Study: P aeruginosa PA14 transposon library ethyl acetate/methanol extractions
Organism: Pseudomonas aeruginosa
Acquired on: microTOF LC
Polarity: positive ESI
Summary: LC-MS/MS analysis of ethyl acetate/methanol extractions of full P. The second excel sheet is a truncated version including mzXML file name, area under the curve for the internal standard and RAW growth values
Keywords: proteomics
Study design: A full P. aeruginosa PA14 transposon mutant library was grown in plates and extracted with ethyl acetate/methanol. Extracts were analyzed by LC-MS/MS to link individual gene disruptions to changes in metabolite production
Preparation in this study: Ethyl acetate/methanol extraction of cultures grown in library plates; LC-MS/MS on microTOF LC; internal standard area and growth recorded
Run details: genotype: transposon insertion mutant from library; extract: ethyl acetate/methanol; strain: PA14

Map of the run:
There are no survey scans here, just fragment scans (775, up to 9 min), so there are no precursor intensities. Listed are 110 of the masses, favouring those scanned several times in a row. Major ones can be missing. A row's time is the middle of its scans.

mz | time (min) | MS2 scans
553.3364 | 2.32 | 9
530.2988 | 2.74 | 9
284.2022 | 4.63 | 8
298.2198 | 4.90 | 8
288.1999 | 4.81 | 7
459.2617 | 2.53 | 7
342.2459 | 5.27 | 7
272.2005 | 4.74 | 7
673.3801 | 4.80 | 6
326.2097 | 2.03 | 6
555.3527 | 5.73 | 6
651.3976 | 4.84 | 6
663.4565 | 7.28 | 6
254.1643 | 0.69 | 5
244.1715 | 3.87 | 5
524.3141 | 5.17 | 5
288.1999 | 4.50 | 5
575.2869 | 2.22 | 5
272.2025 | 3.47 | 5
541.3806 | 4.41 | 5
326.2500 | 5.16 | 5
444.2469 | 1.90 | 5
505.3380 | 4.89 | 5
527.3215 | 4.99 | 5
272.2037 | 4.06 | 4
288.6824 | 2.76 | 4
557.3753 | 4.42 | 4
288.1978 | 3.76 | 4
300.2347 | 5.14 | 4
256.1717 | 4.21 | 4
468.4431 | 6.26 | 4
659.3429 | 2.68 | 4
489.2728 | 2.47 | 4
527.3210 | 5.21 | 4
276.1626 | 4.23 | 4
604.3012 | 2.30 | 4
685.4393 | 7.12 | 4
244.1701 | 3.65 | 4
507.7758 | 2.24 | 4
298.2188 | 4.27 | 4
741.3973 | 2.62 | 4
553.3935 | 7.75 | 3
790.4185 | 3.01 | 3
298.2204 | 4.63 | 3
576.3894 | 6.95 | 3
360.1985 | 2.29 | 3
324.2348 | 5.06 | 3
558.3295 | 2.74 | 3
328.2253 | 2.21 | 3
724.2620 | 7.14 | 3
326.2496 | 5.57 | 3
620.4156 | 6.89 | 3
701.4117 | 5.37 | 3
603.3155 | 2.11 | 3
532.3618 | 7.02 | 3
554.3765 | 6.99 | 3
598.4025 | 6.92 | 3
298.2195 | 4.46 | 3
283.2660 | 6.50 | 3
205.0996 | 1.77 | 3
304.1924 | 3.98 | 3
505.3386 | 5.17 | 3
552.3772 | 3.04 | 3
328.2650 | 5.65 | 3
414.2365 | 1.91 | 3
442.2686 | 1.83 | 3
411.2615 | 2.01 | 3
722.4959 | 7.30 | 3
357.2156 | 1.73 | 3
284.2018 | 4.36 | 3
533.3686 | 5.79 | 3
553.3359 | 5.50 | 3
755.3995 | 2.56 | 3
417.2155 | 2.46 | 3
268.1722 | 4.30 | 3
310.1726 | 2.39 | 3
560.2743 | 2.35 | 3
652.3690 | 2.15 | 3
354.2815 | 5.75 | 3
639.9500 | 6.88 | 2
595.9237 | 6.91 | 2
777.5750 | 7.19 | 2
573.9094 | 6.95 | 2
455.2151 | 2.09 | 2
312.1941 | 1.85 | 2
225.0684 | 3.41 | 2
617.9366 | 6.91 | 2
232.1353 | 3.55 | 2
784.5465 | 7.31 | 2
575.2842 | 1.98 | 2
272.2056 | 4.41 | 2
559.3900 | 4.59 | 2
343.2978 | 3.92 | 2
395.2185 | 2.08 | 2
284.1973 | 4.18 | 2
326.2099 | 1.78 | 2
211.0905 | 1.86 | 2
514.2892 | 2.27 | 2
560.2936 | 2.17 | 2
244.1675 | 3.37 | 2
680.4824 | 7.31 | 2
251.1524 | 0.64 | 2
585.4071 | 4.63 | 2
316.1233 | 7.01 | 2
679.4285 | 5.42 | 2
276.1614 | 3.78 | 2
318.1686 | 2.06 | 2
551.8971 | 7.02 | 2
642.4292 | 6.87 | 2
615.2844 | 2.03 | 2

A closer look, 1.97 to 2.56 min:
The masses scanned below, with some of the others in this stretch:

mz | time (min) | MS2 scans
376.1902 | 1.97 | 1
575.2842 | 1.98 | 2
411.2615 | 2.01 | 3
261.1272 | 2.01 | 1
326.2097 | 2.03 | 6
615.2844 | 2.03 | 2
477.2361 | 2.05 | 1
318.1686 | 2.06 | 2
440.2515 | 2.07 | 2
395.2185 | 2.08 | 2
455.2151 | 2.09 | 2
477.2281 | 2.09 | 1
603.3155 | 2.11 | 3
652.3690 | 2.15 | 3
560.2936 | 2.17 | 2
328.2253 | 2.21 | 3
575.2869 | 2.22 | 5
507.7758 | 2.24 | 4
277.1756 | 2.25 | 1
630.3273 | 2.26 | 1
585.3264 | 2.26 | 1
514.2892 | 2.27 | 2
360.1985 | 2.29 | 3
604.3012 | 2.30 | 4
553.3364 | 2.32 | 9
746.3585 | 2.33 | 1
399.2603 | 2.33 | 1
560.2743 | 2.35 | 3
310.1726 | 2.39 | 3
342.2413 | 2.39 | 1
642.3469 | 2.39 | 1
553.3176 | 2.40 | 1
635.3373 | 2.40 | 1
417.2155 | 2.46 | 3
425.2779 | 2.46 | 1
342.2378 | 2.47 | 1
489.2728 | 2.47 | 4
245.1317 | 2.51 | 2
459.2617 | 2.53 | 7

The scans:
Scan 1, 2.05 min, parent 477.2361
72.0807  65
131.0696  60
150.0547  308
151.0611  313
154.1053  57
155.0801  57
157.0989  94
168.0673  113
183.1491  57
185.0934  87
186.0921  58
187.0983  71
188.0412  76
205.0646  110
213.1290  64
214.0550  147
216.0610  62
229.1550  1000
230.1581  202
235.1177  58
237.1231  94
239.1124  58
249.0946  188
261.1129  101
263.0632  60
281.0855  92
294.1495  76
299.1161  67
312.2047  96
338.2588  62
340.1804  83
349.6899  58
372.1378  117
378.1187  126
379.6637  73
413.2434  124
Ion C20H37N4O7S+, likely [M+H]+ of C20H36N4O7S; structure open. A better scan would help confirm this. Estimated probability 0.79.
Ranked candidates for C20H36N4O7S [M+H]+:
  7% CCC(C)C(NC(=O)C1CCCN1C(=O)C(CCS(C)=O)NC(=O)C(N)C(C)O)C(=O)O (in silico)
  3% CC(C)CC(NC(=O)C1CCCN1C(=O)C(CCS(C)=O)NC(=O)C(N)C(C)O)C(=O)O (in silico)
  90% none of these
Peaks:
  340.1804: C14H30NO6S+
  237.1231: C12H17N2O3+
  229.1550: C11H21N2O3+
  214.0550: C9H12NO3S+
  186.0921: C12H12NO+
  185.0934: C8H13N2O3+
  183.1491: C10H19N2O+
  157.0989: C7H13N2O2+
  155.0801: C7H11N2O2+
  150.0547: C8H8NO2+
  131.0696: C6H11O3+
  72.0807: C4H10N+

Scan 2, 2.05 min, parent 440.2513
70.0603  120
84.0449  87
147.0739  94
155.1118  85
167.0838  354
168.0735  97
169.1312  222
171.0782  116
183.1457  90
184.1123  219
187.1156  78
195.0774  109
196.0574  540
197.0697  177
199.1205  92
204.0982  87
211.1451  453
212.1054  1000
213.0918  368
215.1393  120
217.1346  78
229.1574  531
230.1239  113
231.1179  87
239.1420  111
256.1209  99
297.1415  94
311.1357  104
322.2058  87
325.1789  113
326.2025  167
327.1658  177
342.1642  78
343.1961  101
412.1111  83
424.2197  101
Ion C20H34N5O6+, likely [M+H]+ of C20H33N5O6; structure open. A better scan would help confirm this. Estimated probability 0.90.
Ranked candidates for C20H33N5O6 [M+H]+:
  5% CCC(C)C(N)C(=O)N1CCCC1C(=O)NC(CC(N)=O)C(=O)N1CCCC1C(=O)O (in silico)
  5% CC(C)CC(N)C(=O)N1CCCC1C(=O)NC(CC(N)=O)C(=O)N1CCCC1C(=O)O (in silico)
  90% none of these
Peaks:
  424.2197: C19H30N5O6+
  343.1961: C15H27N4O5+
  342.1642: C15H24N3O6+
  327.1658: C14H23N4O5+
  326.2025: C11H28N5O6+
  297.1415: C14H21N2O5+
  256.1209: C12H18NO5+
  239.1420: C17H19O+
  230.1239: C8H16N5O3+
  229.1574: C16H21O+
  217.1346: C13H17N2O+
  215.1393: C10H19N2O3+
  213.0918: C14H13O2+
  211.1451: C11H19N2O2+
  204.0982: C7H14N3O4+
  197.0697: C12H9N2O+
  196.0574: C4H10N3O6+
  195.0774: C9H11N2O3+
  184.1123: C13H14N+
  171.0782: C7H11N2O3+
  167.0838: C13H11+
  84.0449: C4H6NO+

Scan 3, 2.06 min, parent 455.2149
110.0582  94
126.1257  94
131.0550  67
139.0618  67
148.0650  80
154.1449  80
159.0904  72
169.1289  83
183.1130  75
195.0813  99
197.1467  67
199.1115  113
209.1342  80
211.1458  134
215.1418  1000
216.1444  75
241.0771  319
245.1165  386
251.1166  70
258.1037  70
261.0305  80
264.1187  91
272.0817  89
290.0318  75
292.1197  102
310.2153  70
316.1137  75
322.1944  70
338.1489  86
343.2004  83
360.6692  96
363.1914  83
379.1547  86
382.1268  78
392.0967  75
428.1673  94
Ion C20H31N4O8+, likely [M+H]+ of C20H30N4O8; structure open. Estimated probability 0.89. Likely class: Polypeptides. A better scan would help confirm this.
Ranked candidates for C20H30N4O8 [M+H]+:
  18% CC(C)C(NC(=O)C1CCCN1C(=O)C(CCC(=O)O)NC(=O)C1CCC(=O)N1)C(=O)O (in silico)
  82% none of these
Peaks:
  382.1268: C16H20N3O8+
  343.2004: C15H27N4O5+
  338.1489: C19H20N3O3+
  316.1137: C12H18N3O7+
  292.1197: C15H18NO5+
  264.1187: C9H18N3O6+
  251.1166: C11H15N4O3+
  245.1165: C15H17O3+
  215.1418: C15H19O+
  209.1342: C16H17+
  199.1115: C14H15O+
  195.0813: C14H11O+
  183.1130: C9H15N2O2+
  159.0904: C10H11N2+

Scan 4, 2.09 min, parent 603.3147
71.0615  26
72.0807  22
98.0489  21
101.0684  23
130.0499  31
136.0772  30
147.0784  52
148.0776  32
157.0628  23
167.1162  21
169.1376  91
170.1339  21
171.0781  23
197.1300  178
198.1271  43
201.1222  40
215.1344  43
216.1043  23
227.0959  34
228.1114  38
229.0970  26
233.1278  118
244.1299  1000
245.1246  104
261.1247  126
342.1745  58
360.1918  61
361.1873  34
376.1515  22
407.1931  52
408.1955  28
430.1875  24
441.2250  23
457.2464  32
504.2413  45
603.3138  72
Tentative composition C29H43N6O8+. Estimated probability 0.58.
Ranked candidates for C29H42N6O8 [M+H]+:
  39% CC(C)C(N)C(=O)N1CCCC1C(=O)NC(Cc1ccc(O)cc1)C(=O)N1CCCC1C(=O)NC(CCC(N)=O)C(=O)O
  61% none of these
Peaks:
  603.3138: C29H43N6O8+ precursor
  504.2413: C24H34N5O7+
  245.1246: C9H17N4O4+
  244.1299: C10H18N3O4+
  233.1278: C13H17N2O2+
  201.1222: C9H17N2O3+
  198.1271: C14H16N+
  197.1300: C10H17N2O2+

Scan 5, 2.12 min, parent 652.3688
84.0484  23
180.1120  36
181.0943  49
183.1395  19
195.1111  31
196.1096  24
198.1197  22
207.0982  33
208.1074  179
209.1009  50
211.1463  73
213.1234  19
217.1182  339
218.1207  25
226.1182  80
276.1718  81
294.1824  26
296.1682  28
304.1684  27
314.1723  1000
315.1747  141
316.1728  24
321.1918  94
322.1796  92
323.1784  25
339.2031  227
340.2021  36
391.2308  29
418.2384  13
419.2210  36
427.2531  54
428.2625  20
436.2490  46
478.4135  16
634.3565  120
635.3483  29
Ion C30H50N7O9+, likely [M+H]+ of C30H49N7O9; structure open. Estimated probability 0.88. Likely class: Polypeptides.
Ranked candidates for C30H49N7O9 [M+H]+:
  13% CC(C)CC(NC(=O)C1CCCN1C(=O)C(N)CCC(N)=O)C(=O)N1CCCC1C(=O)N1CCCC1C(=O)NC(C(=O)O)C(C)O (in silico)
  87% none of these
Peaks:
  634.3565: C30H48N7O8+
  226.1182: C10H16N3O3+
  208.1074: C10H14N3O2+

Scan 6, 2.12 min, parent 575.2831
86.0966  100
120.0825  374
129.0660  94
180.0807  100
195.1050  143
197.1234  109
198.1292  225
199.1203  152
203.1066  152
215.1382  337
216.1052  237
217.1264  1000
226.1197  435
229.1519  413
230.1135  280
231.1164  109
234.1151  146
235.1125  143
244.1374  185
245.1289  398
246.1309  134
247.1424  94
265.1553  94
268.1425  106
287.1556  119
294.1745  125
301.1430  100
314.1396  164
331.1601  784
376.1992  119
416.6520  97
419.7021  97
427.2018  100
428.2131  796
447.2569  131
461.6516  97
Composition C27H39N6O8+; not identified further. Estimated probability 0.95. Likely class: Polypeptides. A better scan would help confirm this.
Peaks:
  265.1553: C14H21N2O3+
  245.1289: C14H17N2O2+
  230.1135: C9H16N3O4+
  229.1519: C11H21N2O3+
  226.1197: C10H16N3O3+
  215.1382: C10H19N2O3+
  203.1066: C13H15O2+
  198.1292: C14H16N+
  197.1234: C5H17N4O4+
  180.0807: C13H10N+
  129.0660: C5H9N2O2+
  120.0825: C8H10N+
  86.0966: C5H12N+

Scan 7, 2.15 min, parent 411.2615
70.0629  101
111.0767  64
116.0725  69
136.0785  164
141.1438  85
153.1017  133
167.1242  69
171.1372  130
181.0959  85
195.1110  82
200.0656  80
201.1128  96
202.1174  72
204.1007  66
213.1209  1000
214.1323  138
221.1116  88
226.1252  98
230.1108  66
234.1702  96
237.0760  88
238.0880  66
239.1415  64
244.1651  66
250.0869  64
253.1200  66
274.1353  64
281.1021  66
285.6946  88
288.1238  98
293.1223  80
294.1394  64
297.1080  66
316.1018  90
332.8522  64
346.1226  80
Tentatively CC(C)C(N)C(=O)NC(C(=O)N1CCCC1C(=O)N1CCCC1C(=O)O)C(C)C or a related isomer (C20H34N4O5, [M+H]+). A better scan would help confirm this. Estimated probability 0.61.
Peaks:
  244.1651: C11H22N3O3+
  237.0760: C12H13O5+
  234.1702: C11H24NO4+
  230.1108: C9H16N3O4+
  226.1252: C15H16NO+
  221.1116: C8H17N2O5+
  214.1323: C13H16N3+
  204.1007: C12H14NO2+
  202.1174: C8H16N3O3+
  200.0656: C7H10N3O4+
  181.0959: C9H13N2O2+
  171.1372: C10H19O2+
  153.1017: C8H13N2O+

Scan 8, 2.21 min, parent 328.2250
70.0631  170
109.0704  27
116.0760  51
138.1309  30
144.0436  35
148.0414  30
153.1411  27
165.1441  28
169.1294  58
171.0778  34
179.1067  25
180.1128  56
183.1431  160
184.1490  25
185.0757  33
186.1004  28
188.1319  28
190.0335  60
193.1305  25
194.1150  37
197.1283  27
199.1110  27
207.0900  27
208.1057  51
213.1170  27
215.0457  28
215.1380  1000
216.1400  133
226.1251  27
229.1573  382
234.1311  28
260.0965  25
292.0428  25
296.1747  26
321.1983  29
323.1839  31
Tentative composition C16H30N3O4+. A better scan would help confirm this. Estimated probability 0.82.
Ranked candidates for C16H29N3O4 [M+H]+:
  14% Ile-Pro-Val, CCC(C)C(N)C(=O)N1CCCC1C(=O)NC(C(=O)O)C(C)C
  8% CCC(C)C(NC(=O)C1CCCN1C(=O)C(N)C(C)C)C(=O)O
  4% Diprotin B, CC(C)CC(NC(=O)C1CCCN1C(=O)C(N)C(C)C)C(=O)O
  4% Leu-Pro-Val, CC(C)CC(N)C(=O)N1CCCC1C(=O)NC(C(=O)O)C(C)C
  70% none of these
Peaks:
  215.1380: C10H19N2O3+
  180.1128: C9H14N3O+

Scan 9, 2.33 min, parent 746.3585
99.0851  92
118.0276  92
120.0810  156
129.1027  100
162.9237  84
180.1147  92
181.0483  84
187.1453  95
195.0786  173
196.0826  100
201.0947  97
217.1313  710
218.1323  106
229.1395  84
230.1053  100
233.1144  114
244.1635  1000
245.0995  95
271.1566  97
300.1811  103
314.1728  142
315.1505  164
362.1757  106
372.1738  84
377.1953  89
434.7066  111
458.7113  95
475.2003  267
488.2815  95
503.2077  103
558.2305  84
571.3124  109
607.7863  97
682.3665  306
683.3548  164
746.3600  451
Tentative composition C35H52N7O9S+. A better scan would help confirm this. Estimated probability 0.73.
Ranked candidates for C35H51N7O9S [M+H]+:
  14% CS(=O)CCC(NC(=O)C1CCC(=O)N1)C(=O)N1CCCC1C(=O)NC(Cc1ccccc1)C(=O)N1CCCC1C(=O)NC(CCCCN)C(=O)O (in silico)
  86% none of these
Peaks:
  746.3600: C35H52N7O9S+ precursor
  244.1635: C11H22N3O3+
  187.1453: C9H19N2O2+
  129.1027: C6H13N2O+
  120.0810: C8H10N+
  118.0276: C7H4NO+

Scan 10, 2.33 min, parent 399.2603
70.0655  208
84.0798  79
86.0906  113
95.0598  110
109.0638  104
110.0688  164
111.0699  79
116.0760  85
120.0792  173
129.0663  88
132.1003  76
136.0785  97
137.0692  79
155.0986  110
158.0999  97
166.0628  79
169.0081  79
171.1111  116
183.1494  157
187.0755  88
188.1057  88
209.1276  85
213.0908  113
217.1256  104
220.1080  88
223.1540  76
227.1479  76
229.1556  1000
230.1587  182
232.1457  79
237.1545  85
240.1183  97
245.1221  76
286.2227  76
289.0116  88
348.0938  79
Ion C19H35N4O5+, likely [M+H]+ of C19H34N4O5; structure open. A better scan would help confirm this. Estimated probability 0.70.
Ranked candidates for C19H34N4O5 [M+H]+:
  16% CCC(C)C(NC(=O)C1CCCN1C(=O)C(NC(=O)C(C)N)C(C)C)C(=O)O
  84% none of these
Peaks:
  245.1221: C9H17N4O4+
  237.1545: C8H21N4O4+
  229.1556: C11H21N2O3+
  227.1479: C10H19N4O2+
  213.0908: C14H13O2+
  209.1276: C11H17N2O2+
  187.0755: C12H11O2+
  183.1494: C10H19N2O+
  171.1111: C8H15N2O2+
  137.0692: C7H9N2O+
  129.0663: C5H9N2O2+
  120.0792: C8H10N+
  109.0638: C7H9O+
  95.0598: C5H7N2+
  84.0798: C5H10N+
  70.0655: C4H8N+

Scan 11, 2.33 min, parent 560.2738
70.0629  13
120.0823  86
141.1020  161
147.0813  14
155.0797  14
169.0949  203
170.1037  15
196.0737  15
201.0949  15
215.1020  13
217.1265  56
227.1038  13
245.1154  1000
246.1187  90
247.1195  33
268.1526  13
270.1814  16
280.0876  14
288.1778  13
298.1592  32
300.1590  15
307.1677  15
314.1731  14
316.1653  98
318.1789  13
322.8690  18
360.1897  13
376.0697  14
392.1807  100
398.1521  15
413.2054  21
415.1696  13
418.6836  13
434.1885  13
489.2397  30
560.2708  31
Likely CC(N)C(=O)N1CCCC1C(=O)NC(Cc1ccccc1)C(=O)N1CCCC1C(=O)NC(CCC(=O)O)C(=O)O or a close isomer (C27H37N5O8, [M+H]+). Estimated probability 0.76. Likely class: Polypeptides.
Peaks:
  560.2708: C27H38N5O8+ precursor
  316.1653: C17H22N3O3+
  141.1020: C7H13N2O+
  120.0823: C8H10N+

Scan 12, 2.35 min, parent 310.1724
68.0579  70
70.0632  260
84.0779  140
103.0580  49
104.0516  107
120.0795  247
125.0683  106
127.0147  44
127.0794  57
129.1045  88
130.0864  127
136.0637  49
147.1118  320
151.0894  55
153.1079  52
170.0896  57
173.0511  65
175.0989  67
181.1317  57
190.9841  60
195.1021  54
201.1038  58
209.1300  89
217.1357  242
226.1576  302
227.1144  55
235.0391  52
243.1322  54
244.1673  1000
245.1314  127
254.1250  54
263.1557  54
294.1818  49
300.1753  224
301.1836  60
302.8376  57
Tentative composition C19H21FN3+. A better scan would help confirm this. Much of the strong signal is not assigned to this ion.

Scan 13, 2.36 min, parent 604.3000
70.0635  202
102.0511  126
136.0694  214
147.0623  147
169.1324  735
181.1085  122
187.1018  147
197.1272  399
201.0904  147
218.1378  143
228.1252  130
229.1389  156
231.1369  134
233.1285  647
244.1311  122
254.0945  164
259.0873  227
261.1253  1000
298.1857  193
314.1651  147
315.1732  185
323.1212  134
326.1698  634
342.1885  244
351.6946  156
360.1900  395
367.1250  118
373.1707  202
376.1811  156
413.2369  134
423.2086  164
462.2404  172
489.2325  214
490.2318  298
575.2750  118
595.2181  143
Ion C29H42N5O9+, likely [M+H]+ of C29H41N5O9; structure open. Estimated probability 0.74.
Ranked candidates for C29H41N5O9 [M+H]+:
  39% beta-casochemotide-1, CC(C)C(NC(=O)C1CCCN1C(=O)C(N)Cc1ccc(O)cc1)C(=O)NC(CCC(=O)O)C(=O)N1CCCC1C(=O)O
  3% CC(C)C(NC(=O)C1CCCN1)C(=O)N1CCCC1C(=O)NC(Cc1ccc(O)cc1)C(=O)NC(CCC(=O)O)C(=O)O (in silico)
  58% none of these
Peaks:
  575.2750: C28H39N4O9+
  489.2325: C24H33N4O7+
  376.1811: C14H26N5O7+
  373.1707: C15H25N4O7+
  233.1285: C13H17N2O2+
  231.1369: C15H19O2+
  201.0904: C13H13O2+
  197.1272: C10H17N2O2+
  169.1324: C9H17N2O+
  70.0635: C4H8N+

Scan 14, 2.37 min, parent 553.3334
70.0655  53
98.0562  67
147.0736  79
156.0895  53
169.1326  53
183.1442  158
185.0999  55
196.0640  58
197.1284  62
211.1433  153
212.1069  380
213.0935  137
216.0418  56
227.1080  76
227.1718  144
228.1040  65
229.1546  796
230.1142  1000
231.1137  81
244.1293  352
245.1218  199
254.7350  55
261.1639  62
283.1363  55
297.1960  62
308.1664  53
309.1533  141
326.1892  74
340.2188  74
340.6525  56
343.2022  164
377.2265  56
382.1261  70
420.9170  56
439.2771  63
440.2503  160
Ion C26H45N6O7+, likely [M+H]+ of C26H44N6O7; structure open. A better scan would help confirm this. Estimated probability 0.83.
Peaks:
  340.2188: C12H30N5O6+
  326.1892: C12H28N3O7+
  297.1960: C19H25N2O+
  283.1363: C7H19N6O6+
  244.1293: C10H18N3O4+
  231.1137: C13H15N2O2+
  230.1142: C9H16N3O4+
  229.1546: C11H21N2O3+
  228.1040: C14H14NO2+
  212.1069: C14H14NO+
  211.1433: C11H19N2O2+
  197.1284: C10H17N2O2+
  169.1326: C9H17N2O+
  70.0655: C4H8N+

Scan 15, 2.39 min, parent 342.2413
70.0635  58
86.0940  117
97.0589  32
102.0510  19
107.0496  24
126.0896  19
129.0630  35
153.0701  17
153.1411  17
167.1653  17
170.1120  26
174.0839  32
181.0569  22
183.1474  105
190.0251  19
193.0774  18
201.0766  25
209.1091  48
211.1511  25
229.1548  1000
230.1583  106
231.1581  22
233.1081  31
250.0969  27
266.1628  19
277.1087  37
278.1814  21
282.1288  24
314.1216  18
Tentative composition C17H32N3O4+. A better scan would help confirm this. Estimated probability 0.85.
Ranked candidates for C17H31N3O4 [M+H]+:
  14% diprotin A, CCC(C)C(N)C(=O)N1CCCC1C(=O)NC(C(=O)O)C(C)CC
  4% CCC(C)C(N)C(=O)N1CCC(C(=O)NC(C(=O)O)C(C)C)CC1
  3% CC(C)CC(N)C(=O)N1CCC(C(=O)NC(C(=O)O)C(C)C)CC1
  79% none of these
Peaks:
  229.1548: C11H21N2O3+
  183.1474: C10H19N2O+
  70.0635: C4H8N+

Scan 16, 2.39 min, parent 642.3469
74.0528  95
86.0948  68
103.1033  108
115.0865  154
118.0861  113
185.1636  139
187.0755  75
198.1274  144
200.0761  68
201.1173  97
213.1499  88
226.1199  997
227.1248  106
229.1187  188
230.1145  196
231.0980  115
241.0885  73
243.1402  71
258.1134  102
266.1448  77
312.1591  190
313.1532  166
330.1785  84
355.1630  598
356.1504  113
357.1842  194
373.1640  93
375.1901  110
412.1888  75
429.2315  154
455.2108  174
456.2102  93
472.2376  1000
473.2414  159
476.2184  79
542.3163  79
Tentative composition C28H48N7O10+. A better scan would help confirm this. Estimated probability 0.79.
Peaks:
  476.2184: C20H34N3O10+
  412.1888: C15H30N3O10+
  356.1504: C9H22N7O8+
  266.1448: C8H20N5O5+
  213.1499: C12H21O3+
  198.1274: C14H16N+
  187.0755: C12H11O2+
  185.1636: C10H21N2O+
  118.0861: C5H12NO2+
  115.0865: C5H11N2O+
  86.0948: C5H12N+

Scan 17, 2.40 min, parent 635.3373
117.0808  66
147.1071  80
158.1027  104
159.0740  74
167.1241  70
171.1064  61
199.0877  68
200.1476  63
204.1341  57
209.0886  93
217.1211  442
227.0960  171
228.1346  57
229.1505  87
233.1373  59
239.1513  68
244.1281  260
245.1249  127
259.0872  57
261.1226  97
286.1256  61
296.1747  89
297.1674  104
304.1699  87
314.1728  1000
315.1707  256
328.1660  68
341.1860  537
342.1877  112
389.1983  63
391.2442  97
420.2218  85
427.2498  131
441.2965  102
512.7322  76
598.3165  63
Tentative composition C30H47N6O9+. A better scan would help confirm this. Estimated probability 0.72.
Peaks:
  304.1699: C21H22NO+
  261.1226: C14H17N2O3+
  245.1249: C9H17N4O4+
  244.1281: C10H18N3O4+
  228.1346: C10H18N3O3+
  227.0960: C5H15N4O6+
  209.0886: C5H13N4O5+
  204.1341: C8H18N3O3+
  199.0877: C12H11N2O+
  158.1027: C5H12N5O+

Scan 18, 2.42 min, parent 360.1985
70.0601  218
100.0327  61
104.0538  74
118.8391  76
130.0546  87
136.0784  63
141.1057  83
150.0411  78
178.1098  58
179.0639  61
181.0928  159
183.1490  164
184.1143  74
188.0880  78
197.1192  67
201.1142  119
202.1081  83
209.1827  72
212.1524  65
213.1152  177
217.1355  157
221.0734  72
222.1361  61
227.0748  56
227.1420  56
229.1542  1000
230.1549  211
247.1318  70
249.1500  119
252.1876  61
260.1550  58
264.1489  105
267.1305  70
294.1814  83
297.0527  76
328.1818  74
Tentative composition C16H30N3O4S+. A better scan would help confirm this. Estimated probability 0.69.
Ranked candidates for C16H29N3O4S [M+H]+:
  25% Met-Pro-Ile, CCC(C)C(NC(=O)C1CCCN1C(=O)C(N)CCSC)C(=O)O
  6% Met-Pro-Leu, CSCCC(N)C(=O)N1CCCC1C(=O)NC(CC(C)C)C(=O)O
  3% CSCCC(N)C(=O)N1CCC(C(=O)NC(C(=O)O)C(C)C)CC1
  66% none of these
Peaks:
  247.1318: C15H19O3+
  229.1542: C11H21N2O3+
  227.0748: C11H15O3S+
  202.1081: C9H16NO4+
  184.1143: C10H18NS+
  183.1490: C10H19N2O+
  179.0639: C9H11N2S+
  136.0784: C5H14NOS+
  104.0538: C4H10NS+

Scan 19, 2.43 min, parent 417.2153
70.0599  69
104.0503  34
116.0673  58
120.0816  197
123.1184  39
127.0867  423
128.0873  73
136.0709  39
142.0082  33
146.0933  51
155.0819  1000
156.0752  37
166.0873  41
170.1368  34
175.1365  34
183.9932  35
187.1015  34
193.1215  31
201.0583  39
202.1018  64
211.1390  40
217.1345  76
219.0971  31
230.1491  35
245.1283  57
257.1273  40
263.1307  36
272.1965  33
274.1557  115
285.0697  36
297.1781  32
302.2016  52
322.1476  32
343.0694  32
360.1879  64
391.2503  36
Tentative composition C21H29N4O5+. Estimated probability 0.58.
Ranked candidates for C21H28N4O5 [M+H]+:
  14% NC(Cc1ccccc1)C(=O)N1CCCC1C(=O)NCC(=O)N1CCCC1C(=O)O
  6% NCC(=O)N1CCCC1C(=O)NC(Cc1ccccc1)C(=O)N1CCCC1C(=O)O (in silico)
  3% CC=C(NC(=O)C(C)N)C(=O)NC(Cc1ccccc1)C(=O)N1CCCC1C(=O)O (in silico)
  77% none of these
Peaks:
  360.1879: C19H26N3O4+
  245.1283: C14H17N2O2+
  217.1345: C13H17N2O+
  211.1390: C6H19N4O4+
  166.0873: C9H12NO2+
  155.0819: C7H11N2O2+
  146.0933: C5H12N3O2+
  127.0867: C6H11N2O+
  120.0816: C8H10N+

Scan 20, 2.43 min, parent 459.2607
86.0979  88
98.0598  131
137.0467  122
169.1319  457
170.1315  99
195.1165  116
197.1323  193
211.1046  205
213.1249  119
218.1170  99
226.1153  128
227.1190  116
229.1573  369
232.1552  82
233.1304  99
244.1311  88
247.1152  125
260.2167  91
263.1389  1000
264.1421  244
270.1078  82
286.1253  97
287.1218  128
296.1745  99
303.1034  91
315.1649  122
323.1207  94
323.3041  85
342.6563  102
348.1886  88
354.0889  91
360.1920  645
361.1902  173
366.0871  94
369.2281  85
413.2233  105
Ion C24H35N4O5+, likely [M+H]+ of C24H34N4O5; structure open. A better scan would help confirm this. Estimated probability 0.74.
Ranked candidates for C24H34N4O5 [M+H]+:
  8% CC(C)C(N)C(=O)N1CCCC1C(=O)N1CCCC1C(=O)NC(Cc1ccccc1)C(=O)O (in silico)
  3% CC(C)C(NC(=O)C1CCCN1)C(=O)N1CCCC1C(=O)NC(Cc1ccccc1)C(=O)O (in silico)
  89% none of these
Peaks:
  369.2281: C21H29N4O2+
  360.1920: C19H26N3O4+
  348.1886: C18H26N3O4+
  315.1649: C13H23N4O5+
  296.1745: C18H22N3O+
  270.1078: C11H16N3O5+
  263.1389: C14H19N2O3+
  232.1552: C11H22NO4+
  227.1190: C14H15N2O+
  218.1170: C13H16NO2+
  211.1046: C5H15N4O5+
  197.1323: C15H17+
  195.1165: C15H15+
  169.1319: C9H17N2O+
  137.0467: C5H5N4O+
  98.0598: C5H8NO+
  86.0979: C5H12N+

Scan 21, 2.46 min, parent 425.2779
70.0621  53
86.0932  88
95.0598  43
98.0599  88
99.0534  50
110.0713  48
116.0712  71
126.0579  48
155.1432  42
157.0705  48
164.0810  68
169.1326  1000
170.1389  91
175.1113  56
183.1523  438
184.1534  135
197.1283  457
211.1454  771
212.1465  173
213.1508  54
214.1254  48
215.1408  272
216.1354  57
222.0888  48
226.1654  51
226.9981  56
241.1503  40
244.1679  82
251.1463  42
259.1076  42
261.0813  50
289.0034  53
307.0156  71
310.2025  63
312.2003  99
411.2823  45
Ion C21H37N4O5+, likely [M+H]+ of C21H36N4O5; structure open. A better scan would help confirm this. Estimated probability 0.89.
Ranked candidates for C21H36N4O5 [M+H]+:
  12% CC(C)CC(N)C(=O)N1CCCC1C(=O)NC(C(=O)N1CCCC1C(=O)O)C(C)C (in silico)
  4% CCC(C)C(N)C(=O)N1CCCC1C(=O)NC(C(=O)N1CCCC1C(=O)O)C(C)C (in silico)
  84% none of these
Peaks:
  310.2025: C17H28NO4+
  241.1503: C7H21N4O5+
  216.1354: C9H18N3O3+
  211.1454: C11H19N2O2+
  197.1283: C10H17N2O2+
  175.1113: C12H15O+
  169.1326: C9H17N2O+
  164.0810: C8H10N3O+
  157.0705: C5H9N4O2+
  155.1432: C10H19O+
  116.0712: C5H10NO2+
  110.0713: C5H8N3+
  99.0534: C4H7N2O+
  98.0599: C5H8NO+
  95.0598: C5H7N2+

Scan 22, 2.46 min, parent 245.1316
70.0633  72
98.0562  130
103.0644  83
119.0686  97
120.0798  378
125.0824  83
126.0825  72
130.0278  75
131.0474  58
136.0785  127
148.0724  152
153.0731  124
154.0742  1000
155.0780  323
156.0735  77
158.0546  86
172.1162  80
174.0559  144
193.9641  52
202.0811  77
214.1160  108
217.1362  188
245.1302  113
Likely cyclo(L-Phe-D-Pro), O=C1NC(Cc2ccccc2)C(=O)N2CCCC12 or a close isomer (C14H16N2O2, [M+H]+). A better scan would help confirm this. Estimated probability 0.72.
Ranked candidates for C14H16N2O2 [M+H]+:
  42% cyclo(L-Phe-D-Pro), O=C1NC(Cc2ccccc2)C(=O)N2CCCC12
  58% none of these
Peaks:
  245.1302: C14H17N2O2+ precursor
  174.0559: C10H8NO2+
  131.0474: C9H7O+
  120.0798: C8H10N+
  70.0633: C4H8N+

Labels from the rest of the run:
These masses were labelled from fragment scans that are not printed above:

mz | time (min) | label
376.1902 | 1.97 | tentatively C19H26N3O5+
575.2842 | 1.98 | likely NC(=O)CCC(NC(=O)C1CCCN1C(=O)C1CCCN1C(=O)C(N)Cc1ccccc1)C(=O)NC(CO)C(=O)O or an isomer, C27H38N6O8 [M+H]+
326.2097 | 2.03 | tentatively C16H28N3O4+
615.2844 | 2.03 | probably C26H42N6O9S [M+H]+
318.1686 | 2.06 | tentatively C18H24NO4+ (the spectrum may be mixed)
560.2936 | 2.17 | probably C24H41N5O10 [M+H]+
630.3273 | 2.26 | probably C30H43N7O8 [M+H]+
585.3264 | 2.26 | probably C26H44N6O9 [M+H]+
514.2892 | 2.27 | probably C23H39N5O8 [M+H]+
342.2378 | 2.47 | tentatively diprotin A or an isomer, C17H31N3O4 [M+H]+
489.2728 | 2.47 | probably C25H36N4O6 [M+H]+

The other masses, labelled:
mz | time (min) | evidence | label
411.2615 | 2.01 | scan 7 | tentatively CC(C)C(N)C(=O)NC(C(=O)N1CCCC1C(=O)N1CCCC1C(=O)O)C(C)C or an isomer, C20H34N4O5 [M+H]+
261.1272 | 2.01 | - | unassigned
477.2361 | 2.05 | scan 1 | probably C20H36N4O7S [M+H]+
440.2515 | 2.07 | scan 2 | probably C20H33N5O6 [M+H]+
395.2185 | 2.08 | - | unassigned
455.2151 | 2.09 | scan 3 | probably C20H30N4O8 [M+H]+
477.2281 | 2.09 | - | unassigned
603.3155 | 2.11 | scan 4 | tentatively C29H43N6O8+
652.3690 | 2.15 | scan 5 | probably C30H49N7O9 [M+H]+
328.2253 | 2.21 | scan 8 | tentatively C16H30N3O4+
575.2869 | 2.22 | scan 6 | probably C27H39N6O8+
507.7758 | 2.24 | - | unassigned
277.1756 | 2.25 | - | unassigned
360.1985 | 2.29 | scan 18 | tentatively C16H30N3O4S+
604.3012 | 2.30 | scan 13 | probably C29H41N5O9 [M+H]+
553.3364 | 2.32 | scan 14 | probably C26H44N6O7 [M+H]+
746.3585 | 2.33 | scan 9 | tentatively C35H52N7O9S+
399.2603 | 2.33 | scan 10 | probably C19H34N4O5 [M+H]+
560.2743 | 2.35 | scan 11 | likely CC(N)C(=O)N1CCCC1C(=O)NC(Cc1ccccc1)C(=O)N1CCCC1C(=O)NC(CCC(=O)O)C(=O)O or an isomer, C27H37N5O8 [M+H]+
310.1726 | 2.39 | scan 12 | tentatively C19H21FN3+ (the spectrum may be mixed)
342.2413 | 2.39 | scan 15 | tentatively C17H32N3O4+
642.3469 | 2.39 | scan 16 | tentatively C28H48N7O10+
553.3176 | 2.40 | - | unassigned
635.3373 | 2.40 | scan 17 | tentatively C30H47N6O9+
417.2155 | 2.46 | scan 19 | tentatively C21H29N4O5+
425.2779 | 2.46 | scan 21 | probably C21H36N4O5 [M+H]+
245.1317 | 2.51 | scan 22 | likely cyclo(L-Phe-D-Pro) or an isomer, C14H16N2O2 [M+H]+
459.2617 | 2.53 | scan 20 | probably C24H34N4O5 [M+H]+